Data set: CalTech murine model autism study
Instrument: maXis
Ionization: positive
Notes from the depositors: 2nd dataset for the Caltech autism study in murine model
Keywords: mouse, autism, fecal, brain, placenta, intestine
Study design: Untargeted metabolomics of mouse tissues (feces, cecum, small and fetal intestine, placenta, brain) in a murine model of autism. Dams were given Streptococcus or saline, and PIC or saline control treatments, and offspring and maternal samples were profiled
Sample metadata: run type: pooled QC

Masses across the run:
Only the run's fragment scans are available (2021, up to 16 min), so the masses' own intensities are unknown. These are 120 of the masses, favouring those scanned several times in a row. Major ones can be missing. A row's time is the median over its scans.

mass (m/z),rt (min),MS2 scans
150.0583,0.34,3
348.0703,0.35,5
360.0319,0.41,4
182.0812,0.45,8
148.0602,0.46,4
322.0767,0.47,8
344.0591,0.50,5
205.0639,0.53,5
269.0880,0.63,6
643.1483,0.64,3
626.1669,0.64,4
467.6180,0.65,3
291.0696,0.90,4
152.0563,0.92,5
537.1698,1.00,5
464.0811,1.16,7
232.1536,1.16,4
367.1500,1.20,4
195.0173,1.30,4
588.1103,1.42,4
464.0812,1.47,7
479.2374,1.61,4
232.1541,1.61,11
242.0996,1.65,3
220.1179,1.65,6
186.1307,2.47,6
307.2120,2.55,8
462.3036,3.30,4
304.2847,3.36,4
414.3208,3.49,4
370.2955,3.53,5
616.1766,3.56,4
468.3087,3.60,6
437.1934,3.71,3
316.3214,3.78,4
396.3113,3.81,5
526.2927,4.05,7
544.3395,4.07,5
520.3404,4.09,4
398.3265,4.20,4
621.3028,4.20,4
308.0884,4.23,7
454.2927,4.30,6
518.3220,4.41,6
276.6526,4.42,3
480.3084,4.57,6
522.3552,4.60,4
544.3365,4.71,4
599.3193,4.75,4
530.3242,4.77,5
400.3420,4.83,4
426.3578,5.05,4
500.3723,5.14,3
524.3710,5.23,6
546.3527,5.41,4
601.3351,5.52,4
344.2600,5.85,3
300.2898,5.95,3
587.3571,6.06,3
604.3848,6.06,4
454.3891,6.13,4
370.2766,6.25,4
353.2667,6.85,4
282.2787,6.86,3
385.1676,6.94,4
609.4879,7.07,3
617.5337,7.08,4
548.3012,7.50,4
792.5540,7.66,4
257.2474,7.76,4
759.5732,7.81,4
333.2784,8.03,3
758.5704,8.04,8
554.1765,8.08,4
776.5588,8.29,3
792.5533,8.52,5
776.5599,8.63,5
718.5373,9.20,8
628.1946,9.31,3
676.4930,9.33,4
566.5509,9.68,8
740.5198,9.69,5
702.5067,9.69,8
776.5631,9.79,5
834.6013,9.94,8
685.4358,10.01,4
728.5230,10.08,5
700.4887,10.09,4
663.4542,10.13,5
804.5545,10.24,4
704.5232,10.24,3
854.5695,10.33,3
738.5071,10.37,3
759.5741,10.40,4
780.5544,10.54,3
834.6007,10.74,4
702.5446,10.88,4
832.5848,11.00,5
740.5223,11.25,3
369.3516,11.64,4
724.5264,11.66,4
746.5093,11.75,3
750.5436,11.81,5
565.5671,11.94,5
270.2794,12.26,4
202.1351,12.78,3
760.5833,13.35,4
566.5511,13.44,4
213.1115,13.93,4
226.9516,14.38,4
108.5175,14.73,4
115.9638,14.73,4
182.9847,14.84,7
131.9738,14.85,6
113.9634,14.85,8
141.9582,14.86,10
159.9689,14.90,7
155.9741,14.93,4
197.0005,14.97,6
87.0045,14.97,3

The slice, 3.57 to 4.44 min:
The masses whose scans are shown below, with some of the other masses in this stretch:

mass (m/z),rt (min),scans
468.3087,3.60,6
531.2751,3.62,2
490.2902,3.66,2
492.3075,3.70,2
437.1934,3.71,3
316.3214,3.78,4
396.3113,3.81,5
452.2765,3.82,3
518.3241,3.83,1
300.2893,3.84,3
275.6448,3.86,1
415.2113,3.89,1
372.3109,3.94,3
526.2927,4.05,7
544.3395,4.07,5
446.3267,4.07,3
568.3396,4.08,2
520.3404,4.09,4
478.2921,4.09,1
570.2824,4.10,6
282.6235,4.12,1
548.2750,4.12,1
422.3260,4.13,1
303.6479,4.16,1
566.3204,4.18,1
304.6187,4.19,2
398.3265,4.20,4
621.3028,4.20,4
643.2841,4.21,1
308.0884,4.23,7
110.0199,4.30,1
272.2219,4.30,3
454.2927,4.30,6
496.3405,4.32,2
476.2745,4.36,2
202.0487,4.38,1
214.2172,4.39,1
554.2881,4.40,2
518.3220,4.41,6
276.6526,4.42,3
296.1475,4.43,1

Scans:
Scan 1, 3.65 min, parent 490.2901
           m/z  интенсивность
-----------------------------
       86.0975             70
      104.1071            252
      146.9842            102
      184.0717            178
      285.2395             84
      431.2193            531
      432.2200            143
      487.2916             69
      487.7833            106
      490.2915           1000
Composition C22H46NNaO7P+; not identified further.

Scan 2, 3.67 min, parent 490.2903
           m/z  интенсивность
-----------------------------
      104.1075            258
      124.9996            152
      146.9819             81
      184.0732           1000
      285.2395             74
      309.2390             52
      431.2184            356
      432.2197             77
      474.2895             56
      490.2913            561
Ion formula probably C22H46NNaO7P+. Estimated probability 0.90. Class: Glycerophospholipids.
Assigned peaks: 104.1075 C5H14NO+ | 146.9819 C2H5NaO4P+ | 309.2390 C17H34NaO3+ (loss of C5H12NO4P) | 490.2913 C22H46NNaO7P+ precursor

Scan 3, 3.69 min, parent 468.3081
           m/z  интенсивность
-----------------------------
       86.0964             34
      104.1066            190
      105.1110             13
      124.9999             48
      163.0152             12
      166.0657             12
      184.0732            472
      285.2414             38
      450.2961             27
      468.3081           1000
Fragments are those of a lysophosphatidylcholine. Mass fits LPC 14:0, C22H46NO7P, as [M+H]+.
Assigned peaks: 86.0964 C5H12N+ | 104.1066 C5H14NO+ | 124.9999 C2H6O4P+ | 184.0732 C5H15NO4P+ | 285.2414 C17H33O3+ (loss of C5H14NO4P) | 450.2961 C22H45NO6P+ (loss of H2O) | 468.3081 C22H47NO7P+ precursor

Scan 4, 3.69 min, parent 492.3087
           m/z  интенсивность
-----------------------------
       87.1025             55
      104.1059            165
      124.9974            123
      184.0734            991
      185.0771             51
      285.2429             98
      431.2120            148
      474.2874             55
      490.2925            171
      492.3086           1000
Probably LPC 16:2, C24H46NO7P, as [M+H]+. Estimated probability 0.78.
Assigned peaks: 104.1059 C5H14NO+ | 184.0734 C5H15NO4P+ | 285.2429 C17H33O3+ | 492.3086 C24H47NO7P+ precursor

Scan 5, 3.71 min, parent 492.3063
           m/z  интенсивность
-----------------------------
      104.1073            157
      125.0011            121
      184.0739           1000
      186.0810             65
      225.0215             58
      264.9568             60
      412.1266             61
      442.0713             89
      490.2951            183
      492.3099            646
lysophosphatidylcholine; LPC 16:2; C24H46NO7P; [M+H]+.
Assigned peaks: 104.1073 C5H14NO+ | 184.0739 C5H15NO4P+ | 492.3099 C24H47NO7P+ precursor

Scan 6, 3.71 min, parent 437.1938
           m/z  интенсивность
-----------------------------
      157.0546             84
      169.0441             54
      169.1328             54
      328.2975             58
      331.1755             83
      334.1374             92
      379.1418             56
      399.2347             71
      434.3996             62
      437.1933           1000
Ion formula probably C24H30NaO6+. This ion alone may not settle the call.

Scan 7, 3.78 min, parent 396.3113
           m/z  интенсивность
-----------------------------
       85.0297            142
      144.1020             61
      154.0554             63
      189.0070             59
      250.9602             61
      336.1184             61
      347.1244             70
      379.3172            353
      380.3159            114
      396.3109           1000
Ion formula probably C23H42NO4+. This scan alone may not settle the call.

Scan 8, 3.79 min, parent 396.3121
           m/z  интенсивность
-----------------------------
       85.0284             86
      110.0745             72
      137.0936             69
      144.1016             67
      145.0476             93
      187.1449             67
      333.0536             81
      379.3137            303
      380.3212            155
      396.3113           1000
Ion formula probably C23H42NO4+. This scan alone may not settle the call.

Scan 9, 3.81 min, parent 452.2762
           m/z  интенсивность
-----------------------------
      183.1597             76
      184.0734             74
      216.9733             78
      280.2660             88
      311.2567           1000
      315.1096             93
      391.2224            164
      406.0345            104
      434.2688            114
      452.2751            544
Composition C21H43NO7P+; not identified further. Estimated probability 0.98. Class: Glycerophospholipids.
Assigned peaks: 184.0734 C5H15NO4P+ | 311.2567 C19H35O3+ (loss of C2H8NO4P) | 391.2224 C19H36O6P+ (loss of C2H7NO) | 452.2751 C21H43NO7P+ precursor

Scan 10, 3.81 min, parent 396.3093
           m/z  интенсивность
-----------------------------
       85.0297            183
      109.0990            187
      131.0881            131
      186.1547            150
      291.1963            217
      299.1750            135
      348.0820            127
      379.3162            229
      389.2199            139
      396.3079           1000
Ion formula probably C23H42NO4+. This scan alone may not settle the call.

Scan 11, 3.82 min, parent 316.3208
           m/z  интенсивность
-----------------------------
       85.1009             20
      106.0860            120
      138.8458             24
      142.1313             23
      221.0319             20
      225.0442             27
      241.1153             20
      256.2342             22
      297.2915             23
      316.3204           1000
Ion formula probably C19H42NO2+.

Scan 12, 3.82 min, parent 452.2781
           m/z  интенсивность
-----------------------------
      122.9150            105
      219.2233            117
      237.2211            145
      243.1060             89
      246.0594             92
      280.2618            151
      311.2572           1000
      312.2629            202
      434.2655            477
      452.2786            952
Fragments are those of a lysophosphatidylethanolamine. Mass fits LPE 16:1, C21H42NO7P, as [M+H]+.
Assigned peaks: 237.2211 C16H29O+ | 280.2618 C18H34NO+ (loss of C3H9O6P) | 311.2572 C19H35O3+ (loss of C2H8NO4P) | 434.2655 C21H41NO6P+ (loss of H2O) | 452.2786 C21H43NO7P+ precursor

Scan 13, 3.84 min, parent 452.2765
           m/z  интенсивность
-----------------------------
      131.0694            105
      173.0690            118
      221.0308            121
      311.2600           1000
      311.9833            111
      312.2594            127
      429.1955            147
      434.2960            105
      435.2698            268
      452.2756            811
Ion formula probably C21H43NO7P+.

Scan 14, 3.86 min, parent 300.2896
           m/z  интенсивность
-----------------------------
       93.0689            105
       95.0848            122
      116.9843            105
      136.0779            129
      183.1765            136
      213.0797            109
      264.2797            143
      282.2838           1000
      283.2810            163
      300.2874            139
Composition C18H38NO2+; not identified further. Some main peaks are unassigned, so the spectrum may be mixed.

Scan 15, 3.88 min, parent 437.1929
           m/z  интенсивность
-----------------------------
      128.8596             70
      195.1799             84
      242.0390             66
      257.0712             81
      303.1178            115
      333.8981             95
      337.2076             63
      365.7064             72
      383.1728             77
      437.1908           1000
Composition C24H30NaO6+; not identified further. This ion alone may not settle the call.

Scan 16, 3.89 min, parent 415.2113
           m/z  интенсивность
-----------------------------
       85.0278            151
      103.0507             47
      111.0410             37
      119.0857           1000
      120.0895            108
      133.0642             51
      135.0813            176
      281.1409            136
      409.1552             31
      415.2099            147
Likely formula C24H30O6 ([M+H]+, ion C24H31O6+). Estimated probability 0.79.
Assigned peaks: 85.0278 C4H5O2+ | 119.0857 C9H11+ | 133.0642 C9H9O+ | 415.2099 C24H31O6+ precursor

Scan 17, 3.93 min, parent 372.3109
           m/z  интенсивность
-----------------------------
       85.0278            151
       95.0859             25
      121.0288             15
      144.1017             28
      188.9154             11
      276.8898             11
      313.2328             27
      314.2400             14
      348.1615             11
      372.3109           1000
Composition C21H42NO4+; not identified further. Estimated probability 0.99. Class: Fatty Acyls.
Assigned peaks: 85.0278 C4H5O2+ | 95.0859 C7H11+ | 121.0288 C7H5O2+ | 144.1017 C7H14NO2+ | 372.3109 C21H42NO4+ precursor

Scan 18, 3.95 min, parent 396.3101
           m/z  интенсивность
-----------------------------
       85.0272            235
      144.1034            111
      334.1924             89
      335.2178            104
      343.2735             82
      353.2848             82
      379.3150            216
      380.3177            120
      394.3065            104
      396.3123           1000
Composition C23H42NO4+; not identified further. This scan alone may not settle the call.

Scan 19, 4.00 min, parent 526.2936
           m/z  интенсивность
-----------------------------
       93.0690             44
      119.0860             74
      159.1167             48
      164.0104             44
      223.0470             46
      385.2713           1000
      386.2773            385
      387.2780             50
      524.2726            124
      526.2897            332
[M+H]+ of LPE 22:6, C27H44NO7P (rule-based lipid annotation).
Assigned peaks: 93.0690 C7H9+ | 119.0860 C9H11+ | 159.1167 C12H15+ | 164.0104 C4H7NO4P+ | 526.2897 C27H45NO7P+ precursor

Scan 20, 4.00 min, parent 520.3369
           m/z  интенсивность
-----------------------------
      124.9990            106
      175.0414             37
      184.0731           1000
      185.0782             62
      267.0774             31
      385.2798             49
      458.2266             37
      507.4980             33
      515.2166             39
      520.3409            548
Likely formula C26H50NO7P ([M+H]+, ion C26H51NO7P+). This scan alone may not settle the call. Estimated probability 0.90.
Assigned peaks: 124.9990 C2H6O4P+ | 184.0731 C5H15NO4P+ | 520.3409 C26H51NO7P+ precursor

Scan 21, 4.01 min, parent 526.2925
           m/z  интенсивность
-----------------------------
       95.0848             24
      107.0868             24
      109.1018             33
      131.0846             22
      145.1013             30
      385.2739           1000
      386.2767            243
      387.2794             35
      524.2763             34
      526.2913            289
lysophosphatidylethanolamine; LPE 22:6; C27H44NO7P; [M+H]+. The chain is known only by its carbons and double bonds.
Assigned peaks: 385.2739 C25H37O3+ (loss of C2H8NO4P) | 526.2913 C27H45NO7P+ precursor

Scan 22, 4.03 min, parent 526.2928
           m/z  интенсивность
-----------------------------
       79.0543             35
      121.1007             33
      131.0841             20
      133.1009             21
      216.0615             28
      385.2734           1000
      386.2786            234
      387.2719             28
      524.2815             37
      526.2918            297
Level 3: LPE 22:6 | C27H44NO7P | [M+H]+.
Assigned peaks: 385.2734 C25H37O3+ (loss of C2H8NO4P) | 526.2918 C27H45NO7P+ precursor

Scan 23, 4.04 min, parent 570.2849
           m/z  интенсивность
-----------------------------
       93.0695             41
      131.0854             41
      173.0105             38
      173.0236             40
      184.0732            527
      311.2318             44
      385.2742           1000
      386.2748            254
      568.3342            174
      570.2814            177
Probably LPS 22:6, C28H44NO9P, as [M+H]+. Estimated probability 0.87.
Assigned peaks: 93.0695 C7H9+ | 131.0854 C10H11+ | 184.0732 C5H15NO4P+ | 385.2742 C25H37O3+ (loss of C3H8NO6P) | 570.2814 C28H45NO9P+ precursor

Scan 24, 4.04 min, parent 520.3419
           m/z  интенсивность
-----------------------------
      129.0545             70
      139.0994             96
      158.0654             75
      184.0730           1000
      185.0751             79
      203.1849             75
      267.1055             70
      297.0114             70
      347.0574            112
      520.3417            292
Likely formula C26H50NO7P ([M+H]+, ion C26H51NO7P+). Estimated probability 0.88. Class: Glycerophospholipids. This scan alone may not settle the call.
Assigned peaks: 129.0545 C6H9O3+ | 184.0730 C5H15NO4P+ | 520.3417 C26H51NO7P+ precursor

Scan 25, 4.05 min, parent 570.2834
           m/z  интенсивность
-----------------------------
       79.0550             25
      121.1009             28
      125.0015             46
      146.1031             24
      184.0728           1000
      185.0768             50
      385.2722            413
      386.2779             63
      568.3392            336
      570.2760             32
Likely formula C28H44NO9P ([M+H]+, ion C28H45NO9P+). Estimated probability 0.83. Class: Glycerophospholipids.
Assigned peaks: 184.0728 C5H15NO4P+ | 570.2760 C28H45NO9P+ precursor

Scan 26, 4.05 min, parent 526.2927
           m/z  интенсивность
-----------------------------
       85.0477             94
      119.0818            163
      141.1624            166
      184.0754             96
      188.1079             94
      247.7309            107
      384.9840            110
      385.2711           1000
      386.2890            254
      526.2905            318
Composition C27H45NO7P+; not identified further.

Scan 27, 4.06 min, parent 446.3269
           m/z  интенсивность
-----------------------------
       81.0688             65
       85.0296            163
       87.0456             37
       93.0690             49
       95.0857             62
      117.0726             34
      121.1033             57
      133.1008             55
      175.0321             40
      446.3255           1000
Ion formula probably C27H44NO4+.

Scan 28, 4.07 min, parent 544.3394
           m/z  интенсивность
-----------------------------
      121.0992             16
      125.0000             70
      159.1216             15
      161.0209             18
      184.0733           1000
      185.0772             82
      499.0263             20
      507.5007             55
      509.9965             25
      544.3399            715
Tentatively the lipid LPC 20:4 (C28H50NO7P, [M+H]+). This scan alone may not settle the call. Estimated probability 0.67.
Assigned peaks: 125.0000 C2H6O4P+ | 184.0733 C5H15NO4P+ | 544.3399 C28H51NO7P+ precursor

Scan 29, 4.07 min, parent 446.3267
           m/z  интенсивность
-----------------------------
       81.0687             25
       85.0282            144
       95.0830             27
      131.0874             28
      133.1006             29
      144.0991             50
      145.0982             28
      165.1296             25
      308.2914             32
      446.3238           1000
Composition C27H44NO4+; not identified further.

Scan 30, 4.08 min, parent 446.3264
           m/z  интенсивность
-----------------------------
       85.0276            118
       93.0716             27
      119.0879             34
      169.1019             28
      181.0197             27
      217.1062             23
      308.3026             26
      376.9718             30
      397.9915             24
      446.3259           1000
Composition C27H44NO4+; not identified further.

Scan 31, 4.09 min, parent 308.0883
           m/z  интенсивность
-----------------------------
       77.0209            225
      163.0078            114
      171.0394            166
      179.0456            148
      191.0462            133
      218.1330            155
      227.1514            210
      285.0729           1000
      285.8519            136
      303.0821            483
Losses from the precursor: C5H7NO3 to 179.0456. By mass alone: 171.0394 C6H7N2O4+. Formula: undetermined. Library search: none.

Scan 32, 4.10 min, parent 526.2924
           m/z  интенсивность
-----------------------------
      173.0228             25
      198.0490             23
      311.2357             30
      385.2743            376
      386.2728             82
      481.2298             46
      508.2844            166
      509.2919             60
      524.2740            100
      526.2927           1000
[M+H]+ of LPE 22:6, C27H44NO7P (rule-based lipid annotation). Double-bond position and branching are not determined.
Assigned peaks: 311.2357 C22H31O+ | 385.2743 C25H37O3+ (loss of C2H8NO4P) | 526.2927 C27H45NO7P+ precursor

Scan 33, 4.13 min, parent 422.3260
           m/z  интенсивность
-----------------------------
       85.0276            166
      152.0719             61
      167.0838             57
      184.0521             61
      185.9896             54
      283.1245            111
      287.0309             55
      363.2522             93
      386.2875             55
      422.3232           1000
Losses from the precursor: C3H9N to 363.2522. By mass alone: 85.0276 C4H5O2+. Formula: undetermined. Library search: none.

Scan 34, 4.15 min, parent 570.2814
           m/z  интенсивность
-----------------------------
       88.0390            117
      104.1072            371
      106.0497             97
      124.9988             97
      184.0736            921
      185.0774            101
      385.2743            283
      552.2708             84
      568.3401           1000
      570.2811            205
Composition C28H45NO9P+; not identified further. Estimated probability 0.96. Class: Glycerophospholipids.
Assigned peaks: 88.0390 C3H6NO2+ | 104.1072 C5H14NO+ | 106.0497 C3H8NO3+ | 124.9988 C2H6O4P+ | 184.0736 C5H15NO4P+ | 385.2743 C25H37O3+ (loss of C3H8NO6P) | 552.2708 C28H43NO8P+ (loss of H2O) | 570.2811 C28H45NO9P+ precursor

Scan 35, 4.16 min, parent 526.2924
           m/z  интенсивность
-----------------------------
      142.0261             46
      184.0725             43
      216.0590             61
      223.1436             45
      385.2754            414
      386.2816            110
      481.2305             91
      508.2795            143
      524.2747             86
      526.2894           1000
Composition C27H45NO7P+; not identified further.

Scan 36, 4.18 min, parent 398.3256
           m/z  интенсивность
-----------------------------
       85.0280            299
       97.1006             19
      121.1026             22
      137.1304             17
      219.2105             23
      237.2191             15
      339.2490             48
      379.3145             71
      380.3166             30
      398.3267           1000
Composition C23H44NO4+; not identified further. Estimated probability 0.97. Class: Fatty Acyls.
Assigned peaks: 85.0280 C4H5O2+ | 97.1006 C7H13+ | 219.2105 C16H27+ (loss of C7H17NO4) | 398.3267 C23H44NO4+ precursor

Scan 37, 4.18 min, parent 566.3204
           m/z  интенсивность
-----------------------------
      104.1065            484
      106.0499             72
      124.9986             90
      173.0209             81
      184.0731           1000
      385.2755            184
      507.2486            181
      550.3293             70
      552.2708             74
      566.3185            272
Ion formula probably C28H50NNaO7P+. This ion alone may not settle the call. Estimated probability 0.84.
Assigned peaks: 104.1065 C5H14NO+ | 106.0499 C3H8NO3+ | 507.2486 C25H41NaO7P+ (loss of C3H9N) | 566.3185 C28H50NNaO7P+ precursor

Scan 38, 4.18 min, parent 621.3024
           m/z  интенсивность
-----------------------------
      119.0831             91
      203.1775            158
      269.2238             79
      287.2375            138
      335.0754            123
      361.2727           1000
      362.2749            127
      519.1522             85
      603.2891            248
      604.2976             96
Tentatively the lipid LPI 20:4 (C29H49O12P, [M+H]+). This scan alone may not settle the call. Estimated probability 0.61.
Assigned peaks: 287.2375 C20H31O+ | 335.0754 C16H15O8+ | 361.2727 C23H37O3+ | 603.2891 C29H48O11P+ (loss of H2O)

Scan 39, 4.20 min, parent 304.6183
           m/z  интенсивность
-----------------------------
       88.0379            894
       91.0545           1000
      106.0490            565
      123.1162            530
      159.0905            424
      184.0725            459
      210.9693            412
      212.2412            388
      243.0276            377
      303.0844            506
By mass alone: 91.0545 C7H7+. Formula: undetermined. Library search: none.

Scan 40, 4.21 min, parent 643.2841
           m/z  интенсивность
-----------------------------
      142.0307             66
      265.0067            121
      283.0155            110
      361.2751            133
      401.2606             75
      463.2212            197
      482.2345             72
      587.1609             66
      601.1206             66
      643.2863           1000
Comes out with scan 38, and the two masses fit one molecule, C29H49O12P, as [M+H]+ there and [M+Na]+ here. The ion is then C29H49NaO12P+.

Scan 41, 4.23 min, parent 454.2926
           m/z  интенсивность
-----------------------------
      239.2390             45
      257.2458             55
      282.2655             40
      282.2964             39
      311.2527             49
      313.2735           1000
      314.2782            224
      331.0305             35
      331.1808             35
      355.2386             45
Lipid: LPE 16:0 (C21H44NO7P, [M+H]+). Branching and the place of the chain on the backbone are not determined.
Assigned peaks: 313.2735 C19H37O3+ (loss of C2H8NO4P) | 355.2386 C20H36O3P+

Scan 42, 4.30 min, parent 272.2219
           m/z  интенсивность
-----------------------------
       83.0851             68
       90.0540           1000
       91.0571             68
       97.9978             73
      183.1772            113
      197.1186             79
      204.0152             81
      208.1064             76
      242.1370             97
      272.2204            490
[M+H]+ of C15H29NO3; a weak lead is 2-(dodecanoylamino)propanoic acid, CCCCCCCCCCCC(=O)NC(C)C(=O)O or something close to it. Estimated probability 0.65. Class: Carboxylic acids and derivatives. This scan alone may not settle the call.
Assigned peaks: 83.0851 C6H11+ (loss of C9H19NO3) | 90.0540 C3H8NO2+ (loss of C12H22O) | 272.2204 C15H30NO3+ precursor

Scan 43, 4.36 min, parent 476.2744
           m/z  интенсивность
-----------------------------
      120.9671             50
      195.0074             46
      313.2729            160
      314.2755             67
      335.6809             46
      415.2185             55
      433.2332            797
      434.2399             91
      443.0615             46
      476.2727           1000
Comes out with scan 41, and together they fit one molecule, C21H44NO7P, as [M+H]+ there and [M+Na]+ here. Probably LPE 16:0, C21H44NO7P, as [M+Na]+. Estimated probability 0.74.
Assigned peaks: 313.2729 C19H37O3+ (loss of C2H7NNaO4P) | 433.2332 C19H39NaO7P+ (loss of C2H5N) | 476.2727 C21H44NNaO7P+ precursor

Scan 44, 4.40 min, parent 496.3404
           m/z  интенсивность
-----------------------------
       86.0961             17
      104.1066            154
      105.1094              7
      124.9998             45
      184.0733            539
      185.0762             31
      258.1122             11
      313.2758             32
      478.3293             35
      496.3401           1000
Fragments are those of a lysophosphatidylcholine. Mass fits LPC 16:0, C24H50NO7P, as [M+H]+.
Assigned peaks: 104.1066 C5H14NO+ | 124.9998 C2H6O4P+ | 184.0733 C5H15NO4P+ | 478.3293 C24H49NO6P+ (loss of H2O) | 496.3401 C24H51NO7P+ precursor

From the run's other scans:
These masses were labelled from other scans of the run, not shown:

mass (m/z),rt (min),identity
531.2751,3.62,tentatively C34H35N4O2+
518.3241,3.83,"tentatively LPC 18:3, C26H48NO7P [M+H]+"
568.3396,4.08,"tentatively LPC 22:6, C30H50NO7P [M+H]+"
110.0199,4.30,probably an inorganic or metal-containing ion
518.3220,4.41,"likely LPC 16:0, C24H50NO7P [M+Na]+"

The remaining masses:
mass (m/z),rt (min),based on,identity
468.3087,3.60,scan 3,"LPC 14:0, C22H46NO7P [M+H]+"
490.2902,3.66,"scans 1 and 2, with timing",probably [M+Na]+ of the molecule that gives 468.3087 (LPC 14:0)
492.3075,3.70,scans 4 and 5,"likely LPC 16:2, C24H46NO7P [M+H]+"
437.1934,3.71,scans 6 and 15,tentatively C24H30NaO6+
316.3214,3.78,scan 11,tentatively C19H42NO2+
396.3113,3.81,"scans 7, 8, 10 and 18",tentatively C23H42NO4+
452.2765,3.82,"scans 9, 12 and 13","LPE 16:1, C21H42NO7P [M+H]+"
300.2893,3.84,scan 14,probably C18H38NO2+ (the spectrum may be mixed)
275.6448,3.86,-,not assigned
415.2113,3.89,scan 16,probably C24H30O6 [M+H]+
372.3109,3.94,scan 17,C21H42NO4+
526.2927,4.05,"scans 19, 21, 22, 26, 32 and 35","LPE 22:6, C27H44NO7P [M+H]+"
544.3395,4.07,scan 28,"tentatively LPC 20:4, C28H50NO7P [M+H]+"
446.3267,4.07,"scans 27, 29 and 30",tentatively C27H44NO4+
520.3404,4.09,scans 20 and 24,probably C26H50NO7P [M+H]+
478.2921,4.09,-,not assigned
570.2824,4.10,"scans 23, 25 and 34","likely LPS 22:6, C28H44NO9P [M+H]+"
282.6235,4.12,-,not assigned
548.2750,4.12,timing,probably [M+Na]+ of the molecule that gives 526.2927 (LPE 22:6)
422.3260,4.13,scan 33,not assigned
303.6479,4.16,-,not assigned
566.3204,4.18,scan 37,tentatively C28H50NNaO7P+
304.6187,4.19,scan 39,not assigned
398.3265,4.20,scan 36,C23H44NO4+
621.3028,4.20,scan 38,"tentatively LPI 20:4, C29H49O12P [M+H]+"
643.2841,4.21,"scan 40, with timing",probably [M+Na]+ of the molecule that gives 621.3028 (tentatively LPI 20:4)
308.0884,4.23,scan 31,not assigned
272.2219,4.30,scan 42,"tentatively 2-(dodecanoylamino)propanoic acid or an isomer, C15H29NO3 [M+H]+"
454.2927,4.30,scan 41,"LPE 16:0, C21H44NO7P [M+H]+"
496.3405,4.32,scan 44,"LPC 16:0, C24H50NO7P [M+H]+"
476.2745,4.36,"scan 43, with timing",probably [M+Na]+ of the molecule that gives 454.2927 (LPE 16:0)
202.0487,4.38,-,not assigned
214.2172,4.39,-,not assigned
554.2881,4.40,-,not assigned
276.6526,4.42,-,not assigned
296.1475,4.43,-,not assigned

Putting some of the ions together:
- At 3.60 min, 2 masses probably come from one molecule, LPC 14:0 (C22H46NO7P): 468.3087 [M+H]+ and 490.2902 [M+Na]+.
- At 4.05 min, 2 masses probably come from one molecule, LPE 22:6 (C27H44NO7P): 526.2927 [M+H]+ and 548.2750 [M+Na]+.
- At 4.20 min, 2 masses probably come from one molecule, tentatively LPI 20:4 (C29H49O12P): 621.3028 [M+H]+ and 643.2841 [M+Na]+.
- At 4.30 min, 2 masses probably come from one molecule, LPE 16:0 (C21H44NO7P): 454.2927 [M+H]+ and 476.2745 [M+Na]+.